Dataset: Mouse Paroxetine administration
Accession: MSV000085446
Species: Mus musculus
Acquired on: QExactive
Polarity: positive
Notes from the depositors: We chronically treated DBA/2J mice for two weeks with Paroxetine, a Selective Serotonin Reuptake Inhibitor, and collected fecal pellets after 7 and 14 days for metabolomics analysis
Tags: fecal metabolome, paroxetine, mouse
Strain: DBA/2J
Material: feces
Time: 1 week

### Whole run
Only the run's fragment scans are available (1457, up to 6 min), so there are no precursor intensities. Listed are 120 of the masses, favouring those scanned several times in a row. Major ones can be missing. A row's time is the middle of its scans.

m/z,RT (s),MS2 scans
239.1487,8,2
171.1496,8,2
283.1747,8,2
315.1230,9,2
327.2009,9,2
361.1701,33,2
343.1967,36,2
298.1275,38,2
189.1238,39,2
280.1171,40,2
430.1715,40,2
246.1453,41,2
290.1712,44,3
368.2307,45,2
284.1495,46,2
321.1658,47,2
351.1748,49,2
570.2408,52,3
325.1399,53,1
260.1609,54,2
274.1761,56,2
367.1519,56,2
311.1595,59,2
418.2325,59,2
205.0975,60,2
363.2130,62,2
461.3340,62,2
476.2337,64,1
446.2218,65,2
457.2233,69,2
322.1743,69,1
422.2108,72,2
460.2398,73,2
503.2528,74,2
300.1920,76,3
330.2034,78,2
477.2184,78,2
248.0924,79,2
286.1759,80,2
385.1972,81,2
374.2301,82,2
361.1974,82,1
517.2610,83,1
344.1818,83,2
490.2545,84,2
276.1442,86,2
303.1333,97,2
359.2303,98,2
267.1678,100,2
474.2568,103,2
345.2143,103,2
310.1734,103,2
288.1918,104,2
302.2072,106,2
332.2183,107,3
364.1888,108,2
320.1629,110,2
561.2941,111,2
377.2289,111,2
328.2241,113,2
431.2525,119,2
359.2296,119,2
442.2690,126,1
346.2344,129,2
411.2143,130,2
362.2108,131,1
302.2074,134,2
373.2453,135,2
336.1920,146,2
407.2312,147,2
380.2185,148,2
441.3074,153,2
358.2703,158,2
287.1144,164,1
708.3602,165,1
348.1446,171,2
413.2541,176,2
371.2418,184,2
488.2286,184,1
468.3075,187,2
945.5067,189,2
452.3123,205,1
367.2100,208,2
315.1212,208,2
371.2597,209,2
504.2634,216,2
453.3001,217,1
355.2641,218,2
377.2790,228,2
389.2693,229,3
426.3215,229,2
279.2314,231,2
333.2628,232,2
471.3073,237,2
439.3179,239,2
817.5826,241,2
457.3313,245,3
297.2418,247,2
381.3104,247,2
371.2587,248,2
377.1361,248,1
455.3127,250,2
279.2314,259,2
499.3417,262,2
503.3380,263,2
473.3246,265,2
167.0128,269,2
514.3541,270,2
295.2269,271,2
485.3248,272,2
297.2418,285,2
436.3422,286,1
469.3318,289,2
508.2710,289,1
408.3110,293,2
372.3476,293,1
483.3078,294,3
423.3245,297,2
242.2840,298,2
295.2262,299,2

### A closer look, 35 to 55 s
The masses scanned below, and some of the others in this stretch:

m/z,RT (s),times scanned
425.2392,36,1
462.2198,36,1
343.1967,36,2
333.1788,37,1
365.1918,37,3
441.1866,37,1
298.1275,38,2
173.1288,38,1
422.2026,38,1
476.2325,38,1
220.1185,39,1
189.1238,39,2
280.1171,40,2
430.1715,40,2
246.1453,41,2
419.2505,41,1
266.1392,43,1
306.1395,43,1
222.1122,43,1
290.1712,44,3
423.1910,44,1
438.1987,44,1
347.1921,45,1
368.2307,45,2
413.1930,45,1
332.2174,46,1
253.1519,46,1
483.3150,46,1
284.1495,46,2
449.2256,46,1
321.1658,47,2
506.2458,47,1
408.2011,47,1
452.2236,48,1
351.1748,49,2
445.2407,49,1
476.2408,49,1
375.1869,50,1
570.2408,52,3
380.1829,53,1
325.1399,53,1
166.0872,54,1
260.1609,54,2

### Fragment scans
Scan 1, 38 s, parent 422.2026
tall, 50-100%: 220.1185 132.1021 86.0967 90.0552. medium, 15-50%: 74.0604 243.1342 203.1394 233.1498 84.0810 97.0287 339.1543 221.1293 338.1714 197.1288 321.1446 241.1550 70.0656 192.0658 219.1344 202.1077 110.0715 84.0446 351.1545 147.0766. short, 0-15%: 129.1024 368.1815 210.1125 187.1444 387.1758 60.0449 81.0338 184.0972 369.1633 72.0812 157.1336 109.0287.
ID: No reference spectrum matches. No formula scored well. By mass alone: 90.0552 C3H8NO2+, 86.0967 C5H12N+, 84.0810 C5H10N+, 84.0446 C4H6NO+, 74.0604 C3H8NO+, 72.0812 C4H10N+, 70.0656 C4H8N+, 60.0449 C2H6NO+. Often a marker: 86.0967 (leucine or isoleucine immonium), 84.0810 (lysine or pipecolate immonium), 84.0446 (glutamate or glutamine fragment); isomers are possible.

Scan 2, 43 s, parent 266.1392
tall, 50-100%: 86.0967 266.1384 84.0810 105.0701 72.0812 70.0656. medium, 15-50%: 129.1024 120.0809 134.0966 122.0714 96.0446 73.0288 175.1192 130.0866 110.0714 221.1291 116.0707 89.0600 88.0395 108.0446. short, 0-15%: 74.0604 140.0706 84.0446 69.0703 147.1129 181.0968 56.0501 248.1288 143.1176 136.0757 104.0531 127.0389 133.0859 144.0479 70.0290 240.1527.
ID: Best ion formula, uncertain: C14H20NO4+. Another ion of the same compound would help confirm this.
Annotated peaks:
56.0501 C3H6N+
69.0703 C5H9+
70.0290 C3H4NO+
70.0656 C4H8N+
72.0812 C4H10N+
73.0288 C3H5O2+
74.0604 C3H8NO+
84.0446 C4H6NO+
84.0810 C5H10N+
86.0967 C5H12N+
88.0395 C3H6NO2+
96.0446 C5H6NO+
105.0701 C8H9+
108.0446 C6H6NO+
116.0707 C5H10NO2+
127.0389 C6H7O3+
130.0866 C6H12NO2+
134.0966 C9H12N+
136.0757 C8H10NO+
140.0706 C7H10NO2+
248.1288 C14H18NO3+ (loss of H2O)
266.1384 C14H20NO4+ (precursor)

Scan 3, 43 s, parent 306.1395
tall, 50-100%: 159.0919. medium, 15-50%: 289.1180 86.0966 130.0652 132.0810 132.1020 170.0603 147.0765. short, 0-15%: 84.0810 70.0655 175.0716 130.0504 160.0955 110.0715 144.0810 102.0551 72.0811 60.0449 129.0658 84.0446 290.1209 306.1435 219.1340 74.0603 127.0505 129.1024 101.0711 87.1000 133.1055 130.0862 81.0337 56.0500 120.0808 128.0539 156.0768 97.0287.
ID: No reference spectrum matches. No formula scored well. By mass alone: 159.0919 C10H11N2+, 147.0765 C5H11N2O3+, 130.0504 C5H8NO3+, 129.0658 C5H9N2O2+, 102.0551 C4H8NO2+, 86.0966 C5H12N+, 84.0810 C5H10N+, 84.0446 C4H6NO+, 74.0603 C3H8NO+, 72.0811 C4H10N+, 70.0655 C4H8N+, 60.0449 C2H6NO+. Often a marker: 159.0919 (tryptophan immonium), 86.0966 (leucine or isoleucine immonium); isomers are possible.

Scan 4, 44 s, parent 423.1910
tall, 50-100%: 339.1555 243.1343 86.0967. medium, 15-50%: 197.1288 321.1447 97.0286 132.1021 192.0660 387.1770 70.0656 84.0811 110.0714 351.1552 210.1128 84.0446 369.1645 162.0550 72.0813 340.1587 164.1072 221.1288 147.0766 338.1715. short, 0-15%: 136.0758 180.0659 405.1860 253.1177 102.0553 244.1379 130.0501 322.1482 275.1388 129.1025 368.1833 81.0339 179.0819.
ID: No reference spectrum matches. No formula scored well. By mass alone: 147.0766 C5H11N2O3+, 130.0501 C5H8NO3+, 102.0553 C4H8NO2+, 86.0967 C5H12N+, 84.0811 C5H10N+, 84.0446 C4H6NO+, 81.0339 C5H5O+, 72.0813 C4H10N+, 70.0656 C4H8N+. Often a marker: 86.0967 (leucine or isoleucine immonium), 84.0811 (lysine or pipecolate immonium), 84.0446 (glutamate or glutamine fragment); isomers are possible.

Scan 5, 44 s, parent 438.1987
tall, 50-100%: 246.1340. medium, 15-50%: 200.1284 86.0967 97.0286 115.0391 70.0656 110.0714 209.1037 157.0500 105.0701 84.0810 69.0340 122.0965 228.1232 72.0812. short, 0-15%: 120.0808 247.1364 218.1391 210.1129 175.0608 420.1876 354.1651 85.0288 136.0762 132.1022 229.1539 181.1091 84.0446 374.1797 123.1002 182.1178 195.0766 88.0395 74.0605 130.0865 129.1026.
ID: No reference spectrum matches. Ranked ion formulas (unconfirmed): C18H32NO11+, score 0.83. If C18H32NO11+: fragment formulas: 420.1876 C18H30NO10+, 374.1797 C17H28NO8+, 246.1340 C11H20NO5+, 228.1232 C11H18NO4+, 218.1391 C10H20NO4+, 210.1129 C11H16NO3+, 200.1284 C10H18NO3+, 182.1178 C10H16NO2+, 175.0608 C7H11O5+, 157.0500 C7H9O4+, 136.0762 C8H10NO+, 132.1022 C6H14NO2+, 130.0865 C6H12NO2+, 122.0965 C8H12N+, 115.0391 C5H7O3+, 105.0701 C8H9+, 97.0286 C5H5O2+, 88.0395 C3H6NO2+, 86.0967 C5H12N+, 85.0288 C4H5O2+, 84.0810 C5H10N+, 84.0446 C4H6NO+, 74.0605 C3H8NO+, 72.0812 C4H10N+, 70.0656 C4H8N+, 69.0340 C4H5O+. Neutral losses: H2O to 420.1876.

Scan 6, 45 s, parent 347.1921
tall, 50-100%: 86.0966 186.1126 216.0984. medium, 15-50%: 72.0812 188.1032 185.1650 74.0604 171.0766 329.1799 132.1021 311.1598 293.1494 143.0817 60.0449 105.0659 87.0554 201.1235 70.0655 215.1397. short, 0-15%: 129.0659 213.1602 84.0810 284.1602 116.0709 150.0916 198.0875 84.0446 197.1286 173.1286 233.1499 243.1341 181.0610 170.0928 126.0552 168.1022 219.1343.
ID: Ion C14H27N4O6+, likely [M+H]+ of C14H26N4O6; structure open. A better scan would help confirm this.
Candidates for C14H26N4O6 [M+H]+, with the chance of each:
0.10 Ser-Gln-Ile, CCC(C)C(NC(=O)C(CCC(N)=O)NC(=O)C(N)CO)C(=O)O
0.04 Gln-Ser-Ile, CCC(C)C(NC(=O)C(CO)NC(=O)C(N)CCC(N)=O)C(=O)O
0.03 Ser-Gln-Leu, CC(C)CC(NC(=O)C(CCC(N)=O)NC(=O)C(N)CO)C(=O)O
0.03 Gln-Ser-Leu, CC(C)CC(NC(=O)C(CO)NC(=O)C(N)CCC(N)=O)C(=O)O
0.80 not listed
Annotated peaks:
60.0449 C2H6NO+
70.0655 C4H8N+
72.0812 C4H10N+
74.0604 C3H8NO+
84.0446 C4H6NO+
84.0810 C5H10N+
86.0966 C5H12N+
87.0554 C3H7N2O+
105.0659 C3H9N2O2+
116.0709 C5H10NO2+
126.0552 C6H8NO2+
129.0659 C5H9N2O2+
132.1021 C6H14NO2+
143.0817 C6H11N2O2+
150.0916 C9H12NO+
168.1022 C9H14NO2+
170.0928 C7H12N3O2+
171.0766 C7H11N2O3+
173.1286 C8H17N2O2+
181.0610 C8H9N2O3+
185.1650 C10H21N2O+
186.1126 C9H16NO3+
188.1032 C7H14N3O3+
197.1286 C10H17N2O2+
198.0875 C8H12N3O3+
201.1235 C9H17N2O3+
213.1602 C11H21N2O2+
215.1397 C10H19N2O3+
216.0984 C8H14N3O4+
219.1343 C9H19N2O4+
233.1499 C10H21N2O4+
243.1341 C11H19N2O4+
284.1602 C13H22N3O4+ (loss of CH5NO2)

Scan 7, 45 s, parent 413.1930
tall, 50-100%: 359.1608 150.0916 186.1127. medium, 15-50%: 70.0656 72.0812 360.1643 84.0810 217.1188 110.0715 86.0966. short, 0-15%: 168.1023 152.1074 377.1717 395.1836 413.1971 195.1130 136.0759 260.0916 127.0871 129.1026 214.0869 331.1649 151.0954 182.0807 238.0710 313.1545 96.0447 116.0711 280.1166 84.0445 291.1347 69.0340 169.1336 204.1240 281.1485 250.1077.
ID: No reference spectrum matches. Ranked ion formulas (unconfirmed): C20H25N6O4+, score 0.44; C19H29N2O8+, score 0.43. Neutral losses: H2O to 395.1836, 2 H2O to 377.1717, 3 H2O to 359.1608. By mass alone: 127.0871 C6H11N2O+, 116.0711 C5H10NO2+, 86.0966 C5H12N+, 84.0810 C5H10N+, 84.0445 C4H6NO+, 72.0812 C4H10N+, 70.0656 C4H8N+. Often a marker: 86.0966 (leucine or isoleucine immonium), 84.0810 (lysine or pipecolate immonium), 70.0656 (proline immonium); isomers are possible.

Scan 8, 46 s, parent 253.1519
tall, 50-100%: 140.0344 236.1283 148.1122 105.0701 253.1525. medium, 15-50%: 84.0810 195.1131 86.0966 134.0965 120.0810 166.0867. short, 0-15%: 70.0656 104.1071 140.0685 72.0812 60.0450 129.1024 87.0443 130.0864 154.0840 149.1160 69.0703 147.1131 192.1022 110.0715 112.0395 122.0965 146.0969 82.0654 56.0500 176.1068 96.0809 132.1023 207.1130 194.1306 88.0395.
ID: Ion C11H22N2NaO3+, likely [M+Na]+ of C11H22N2O3; structure open. Class: Carboxylic acids and derivatives. A better scan would help confirm this.
Annotated peaks:
56.0500 C3H6N+
60.0450 C2H6NO+
69.0703 C5H9+
70.0656 C4H8N+
72.0812 C4H10N+
82.0654 C5H8N+
84.0810 C5H10N+
86.0966 C5H12N+
87.0443 C4H7O2+
96.0809 C6H10N+
104.1071 C5H14NO+
105.0701 C8H9+
112.0395 C5H6NO2+
122.0965 C8H12N+
130.0864 C6H12NO2+
132.1023 C6H14NO2+
134.0965 C9H12N+
140.0685 C5H11NNaO2+
146.0969 C10H12N+
147.1131 C6H15N2O2+
148.1122 C10H14N+
154.0840 C6H13NNaO2+ (loss of C5H9NO)
166.0867 C9H12NO2+
176.1068 C11H14NO+
253.1525 C11H22N2NaO3+ (precursor)

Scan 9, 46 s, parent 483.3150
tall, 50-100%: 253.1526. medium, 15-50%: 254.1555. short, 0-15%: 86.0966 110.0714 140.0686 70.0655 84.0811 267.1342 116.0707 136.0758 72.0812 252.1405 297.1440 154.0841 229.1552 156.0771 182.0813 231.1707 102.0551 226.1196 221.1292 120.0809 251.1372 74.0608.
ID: Comes out with scan 8, and together they fit one molecule, C11H22N2O3, as [M+Na]+ there and [2M+Na]+ here. That would make the ion C22H44N4NaO6+.
Annotated peaks:
70.0655 C4H8N+
72.0812 C4H10N+
84.0811 C5H10N+
86.0966 C5H12N+
110.0714 C5H8N3+
116.0707 C5H10NO2+
136.0758 C8H10NO+
140.0686 C5H11NNaO2+
297.1440 C12H22N2NaO5+

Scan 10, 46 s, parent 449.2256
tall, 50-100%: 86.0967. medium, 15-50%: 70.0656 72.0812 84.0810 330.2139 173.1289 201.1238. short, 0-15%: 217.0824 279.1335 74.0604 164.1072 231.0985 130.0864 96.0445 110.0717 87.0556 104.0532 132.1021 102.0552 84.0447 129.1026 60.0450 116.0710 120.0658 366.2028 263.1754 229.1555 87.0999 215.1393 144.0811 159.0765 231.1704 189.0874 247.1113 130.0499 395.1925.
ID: Best ion formula, uncertain: C18H33N4O9+.
Annotated peaks:
60.0450 C2H6NO+
70.0656 C4H8N+
72.0812 C4H10N+
74.0604 C3H8NO+
84.0447 C4H6NO+
84.0810 C5H10N+
86.0967 C5H12N+
87.0556 C3H7N2O+
96.0445 C5H6NO+
102.0552 C4H8NO2+
110.0717 C5H8N3+
116.0710 C5H10NO2+
130.0499 C5H8NO3+
130.0864 C6H12NO2+
132.1021 C6H14NO2+
144.0811 C10H10N+
159.0765 C6H11N2O3+
164.1072 C10H14NO+
173.1289 C8H17N2O2+
189.0874 C7H13N2O4+
201.1238 C9H17N2O3+
215.1393 C10H19N2O3+
217.0824 C8H13N2O5+
229.1555 C11H21N2O3+
231.0985 C9H15N2O5+
231.1704 C11H23N2O3+
263.1754 C15H23N2O2+
395.1925 C18H27N4O6+ (loss of 3 H2O)

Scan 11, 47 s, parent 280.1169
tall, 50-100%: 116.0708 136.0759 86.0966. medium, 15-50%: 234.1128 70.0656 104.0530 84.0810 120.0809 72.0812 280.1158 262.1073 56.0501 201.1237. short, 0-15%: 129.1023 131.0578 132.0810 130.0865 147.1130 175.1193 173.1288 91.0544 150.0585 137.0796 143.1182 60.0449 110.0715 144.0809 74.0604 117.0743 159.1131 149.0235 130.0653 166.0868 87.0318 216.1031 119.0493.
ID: Best ion formula, uncertain: C14H18NO5+. A better scan would help confirm this.
Annotated peaks:
56.0501 C3H6N+
60.0449 C2H6NO+
70.0656 C4H8N+
72.0812 C4H10N+
74.0604 C3H8NO+
84.0810 C5H10N+
86.0966 C5H12N+
91.0544 C7H7+
116.0708 C5H10NO2+
119.0493 C8H7O+
130.0653 C9H8N+
130.0865 C6H12NO2+
132.0810 C9H10N+
136.0759 C8H10NO+
144.0809 C10H10N+
149.0235 C8H5O3+
166.0868 C9H12NO2+
216.1031 C13H14NO2+ (loss of CH2O2 + H2O)
234.1128 C13H16NO3+ (loss of CH2O2)
262.1073 C14H16NO4+ (loss of H2O)
280.1158 C14H18NO5+ (precursor)

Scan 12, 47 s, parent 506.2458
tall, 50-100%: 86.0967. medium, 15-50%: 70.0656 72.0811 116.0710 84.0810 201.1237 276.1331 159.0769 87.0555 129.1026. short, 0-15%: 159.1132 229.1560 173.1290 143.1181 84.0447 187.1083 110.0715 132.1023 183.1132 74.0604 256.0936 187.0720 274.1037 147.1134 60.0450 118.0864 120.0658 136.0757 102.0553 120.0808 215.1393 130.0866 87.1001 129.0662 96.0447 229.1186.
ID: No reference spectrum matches. No formula scored well. By mass alone: 118.0864 C5H12NO2+, 116.0710 C5H10NO2+, 102.0553 C4H8NO2+, 87.0555 C3H7N2O+, 86.0967 C5H12N+, 84.0810 C5H10N+, 84.0447 C4H6NO+, 74.0604 C3H8NO+, 72.0811 C4H10N+, 70.0656 C4H8N+, 60.0450 C2H6NO+. Often a marker: 86.0967 (leucine or isoleucine immonium), 84.0810 (lysine or pipecolate immonium), 70.0656 (proline immonium); isomers are possible.

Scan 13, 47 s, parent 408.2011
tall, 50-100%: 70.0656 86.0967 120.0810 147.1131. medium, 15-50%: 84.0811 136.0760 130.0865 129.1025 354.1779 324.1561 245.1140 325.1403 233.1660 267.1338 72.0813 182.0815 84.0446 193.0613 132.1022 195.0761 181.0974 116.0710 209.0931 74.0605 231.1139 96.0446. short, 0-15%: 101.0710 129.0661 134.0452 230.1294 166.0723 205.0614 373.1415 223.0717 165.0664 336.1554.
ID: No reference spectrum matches. No formula scored well. By mass alone: 116.0710 C5H10NO2+, 101.0710 C4H9N2O+, 86.0967 C5H12N+, 84.0811 C5H10N+, 84.0446 C4H6NO+, 74.0605 C3H8NO+, 72.0813 C4H10N+, 70.0656 C4H8N+. Often a marker: 86.0967 (leucine or isoleucine immonium), 84.0811 (lysine or pipecolate immonium), 84.0446 (glutamate or glutamine fragment); isomers are possible.

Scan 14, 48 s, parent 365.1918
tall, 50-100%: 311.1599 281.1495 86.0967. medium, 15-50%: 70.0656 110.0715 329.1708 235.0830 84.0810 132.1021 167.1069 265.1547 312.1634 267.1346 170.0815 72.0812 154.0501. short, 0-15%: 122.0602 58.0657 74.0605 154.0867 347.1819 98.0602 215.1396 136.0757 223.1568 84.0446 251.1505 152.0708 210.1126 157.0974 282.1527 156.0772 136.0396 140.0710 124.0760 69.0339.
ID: Ion C15H29N2O8+, likely [M+H]+ of C15H28N2O8; structure open.
Annotated peaks:
58.0657 C3H8N+
69.0339 C4H5O+
70.0656 C4H8N+
72.0812 C4H10N+
74.0605 C3H8NO+
84.0446 C4H6NO+
84.0810 C5H10N+
86.0967 C5H12N+
98.0602 C5H8NO+
122.0602 C7H8NO+
124.0760 C7H10NO+
132.1021 C6H14NO2+
136.0396 C7H6NO2+
136.0757 C8H10NO+
140.0710 C7H10NO2+
152.0708 C8H10NO2+
154.0501 C7H8NO3+
154.0867 C8H12NO2+
157.0974 C7H13N2O2+
167.1069 C10H15O2+
170.0815 C8H12NO3+
215.1396 C10H19N2O3+
223.1568 C13H21NO2+•
235.0830 C9H15O7+
251.1505 C11H23O6+
265.1547 C14H21N2O3+
267.1346 C13H19N2O4+
281.1495 C14H21N2O4+
311.1599 C15H23N2O5+ (loss of 3 H2O)
329.1708 C15H25N2O6+ (loss of 2 H2O)
347.1819 C15H27N2O7+ (loss of H2O)

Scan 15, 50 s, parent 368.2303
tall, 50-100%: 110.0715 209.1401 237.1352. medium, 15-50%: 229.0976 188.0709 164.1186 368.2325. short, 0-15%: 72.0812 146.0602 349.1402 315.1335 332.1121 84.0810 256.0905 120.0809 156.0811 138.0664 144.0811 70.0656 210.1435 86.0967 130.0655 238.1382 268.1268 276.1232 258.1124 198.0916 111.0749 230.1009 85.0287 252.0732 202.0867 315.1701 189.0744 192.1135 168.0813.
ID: Ion C17H30N5O4+, likely [M+H]+ of C17H29N5O4; structure open.
Candidates for C17H29N5O4 [M+H]+, with the chance of each:
0.17 CCC(C)C(NC(=O)C(NC(=O)C(N)Cc1cnc[nH]1)C(C)C)C(=O)O
0.06 CC(C)CC(NC(=O)C(NC(=O)C(N)Cc1cnc[nH]1)C(C)C)C(=O)O
0.77 not listed
Annotated peaks:
70.0656 C4H8N+
72.0812 C4H10N+
84.0810 C5H10N+
85.0287 C4H5O2+
86.0967 C5H12N+
110.0715 C5H8N3+
130.0655 C9H8N+
138.0664 C6H8N3O+
144.0811 C10H10N+
146.0602 C9H8NO+
156.0811 C11H10N+
164.1186 C9H14N3+
188.0709 C11H10NO2+
192.1135 C10H14N3O+
198.0916 C13H12NO+
202.0867 C12H12NO2+
209.1401 C10H17N4O+
237.1352 C11H17N4O2+
368.2325 C17H30N5O4+ (precursor)

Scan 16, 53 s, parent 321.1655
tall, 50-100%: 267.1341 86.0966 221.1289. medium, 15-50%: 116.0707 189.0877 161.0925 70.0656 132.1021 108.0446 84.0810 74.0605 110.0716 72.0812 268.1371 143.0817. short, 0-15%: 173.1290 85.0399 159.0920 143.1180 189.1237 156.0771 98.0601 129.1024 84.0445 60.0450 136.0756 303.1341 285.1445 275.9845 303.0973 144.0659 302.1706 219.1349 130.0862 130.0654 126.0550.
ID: Ion C13H25N2O7+, likely [M+H]+ of C13H24N2O7; structure open. A better scan would help confirm this.
Annotated peaks:
60.0450 C2H6NO+
70.0656 C4H8N+
72.0812 C4H10N+
74.0605 C3H8NO+
84.0445 C4H6NO+
84.0810 C5H10N+
85.0399 C3H5N2O+
86.0966 C5H12N+
98.0601 C5H8NO+
108.0446 C6H6NO+
116.0707 C5H10NO2+
126.0550 C6H8NO2+
130.0654 C9H8N+
130.0862 C6H12NO2+
132.1021 C6H14NO2+
136.0756 C8H10NO+
143.0817 C6H11N2O2+
143.1180 C7H15N2O+
144.0659 C6H10NO3+
159.0920 C10H11N2+
161.0925 C6H13N2O3+
173.1290 C8H17N2O2+
189.0877 C7H13N2O4+
189.1237 C8H17N2O3+
219.1349 C9H19N2O4+
221.1289 C12H17N2O2+
267.1341 C13H19N2O4+ (loss of 3 H2O)
285.1445 C13H21N2O5+ (loss of 2 H2O)

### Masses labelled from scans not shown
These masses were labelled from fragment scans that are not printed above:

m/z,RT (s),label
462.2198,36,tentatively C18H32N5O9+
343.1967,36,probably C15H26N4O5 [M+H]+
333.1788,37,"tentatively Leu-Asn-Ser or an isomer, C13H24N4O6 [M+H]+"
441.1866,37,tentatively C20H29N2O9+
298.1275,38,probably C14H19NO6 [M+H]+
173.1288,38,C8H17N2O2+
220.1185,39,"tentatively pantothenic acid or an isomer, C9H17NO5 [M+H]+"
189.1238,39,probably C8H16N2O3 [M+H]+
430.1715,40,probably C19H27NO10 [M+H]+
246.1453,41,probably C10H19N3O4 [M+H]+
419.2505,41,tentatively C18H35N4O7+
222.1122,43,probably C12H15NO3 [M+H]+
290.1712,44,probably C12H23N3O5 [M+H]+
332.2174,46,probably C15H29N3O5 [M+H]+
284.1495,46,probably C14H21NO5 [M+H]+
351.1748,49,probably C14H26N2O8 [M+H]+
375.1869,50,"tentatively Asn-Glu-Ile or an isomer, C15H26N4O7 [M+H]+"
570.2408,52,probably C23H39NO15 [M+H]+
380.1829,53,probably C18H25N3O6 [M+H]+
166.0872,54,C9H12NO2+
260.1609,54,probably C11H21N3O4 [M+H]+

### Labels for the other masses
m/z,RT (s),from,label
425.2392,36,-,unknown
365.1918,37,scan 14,probably C15H28N2O8 [M+H]+
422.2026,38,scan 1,unknown
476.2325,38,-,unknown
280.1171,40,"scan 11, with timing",probably [M+H-H2O]+ of the molecule that gives 298.1275 (C14H19NO6)
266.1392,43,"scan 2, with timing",probably [M+H-H2O]+ of the molecule that gives 284.1495 (C14H21NO5)
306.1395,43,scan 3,unknown
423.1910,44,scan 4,unknown
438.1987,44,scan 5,unknown
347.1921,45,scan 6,probably C14H26N4O6 [M+H]+
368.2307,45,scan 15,probably C17H29N5O4 [M+H]+
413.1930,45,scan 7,unknown
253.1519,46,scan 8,probably C11H22N2O3 [M+Na]+
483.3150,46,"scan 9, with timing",probably [2M+Na]+ of the molecule that gives 253.1519 (C11H22N2O3)
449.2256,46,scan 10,tentatively C18H33N4O9+
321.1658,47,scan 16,probably C13H24N2O7 [M+H]+
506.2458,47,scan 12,unknown
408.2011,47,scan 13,unknown
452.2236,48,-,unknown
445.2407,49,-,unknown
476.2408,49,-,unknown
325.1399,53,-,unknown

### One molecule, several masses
- At 38 s, 2 masses probably come from one molecule, C14H19NO6: 298.1275 [M+H]+ and 280.1171 [M+H-H2O]+.
- At 46 s, 2 masses probably come from one molecule, C11H22N2O3: 253.1519 [M+Na]+ and 483.3150 [2M+Na]+.
- At 46 s, 2 masses probably come from one molecule, C14H21NO5: 284.1495 [M+H]+ and 266.1392 [M+H-H2O]+.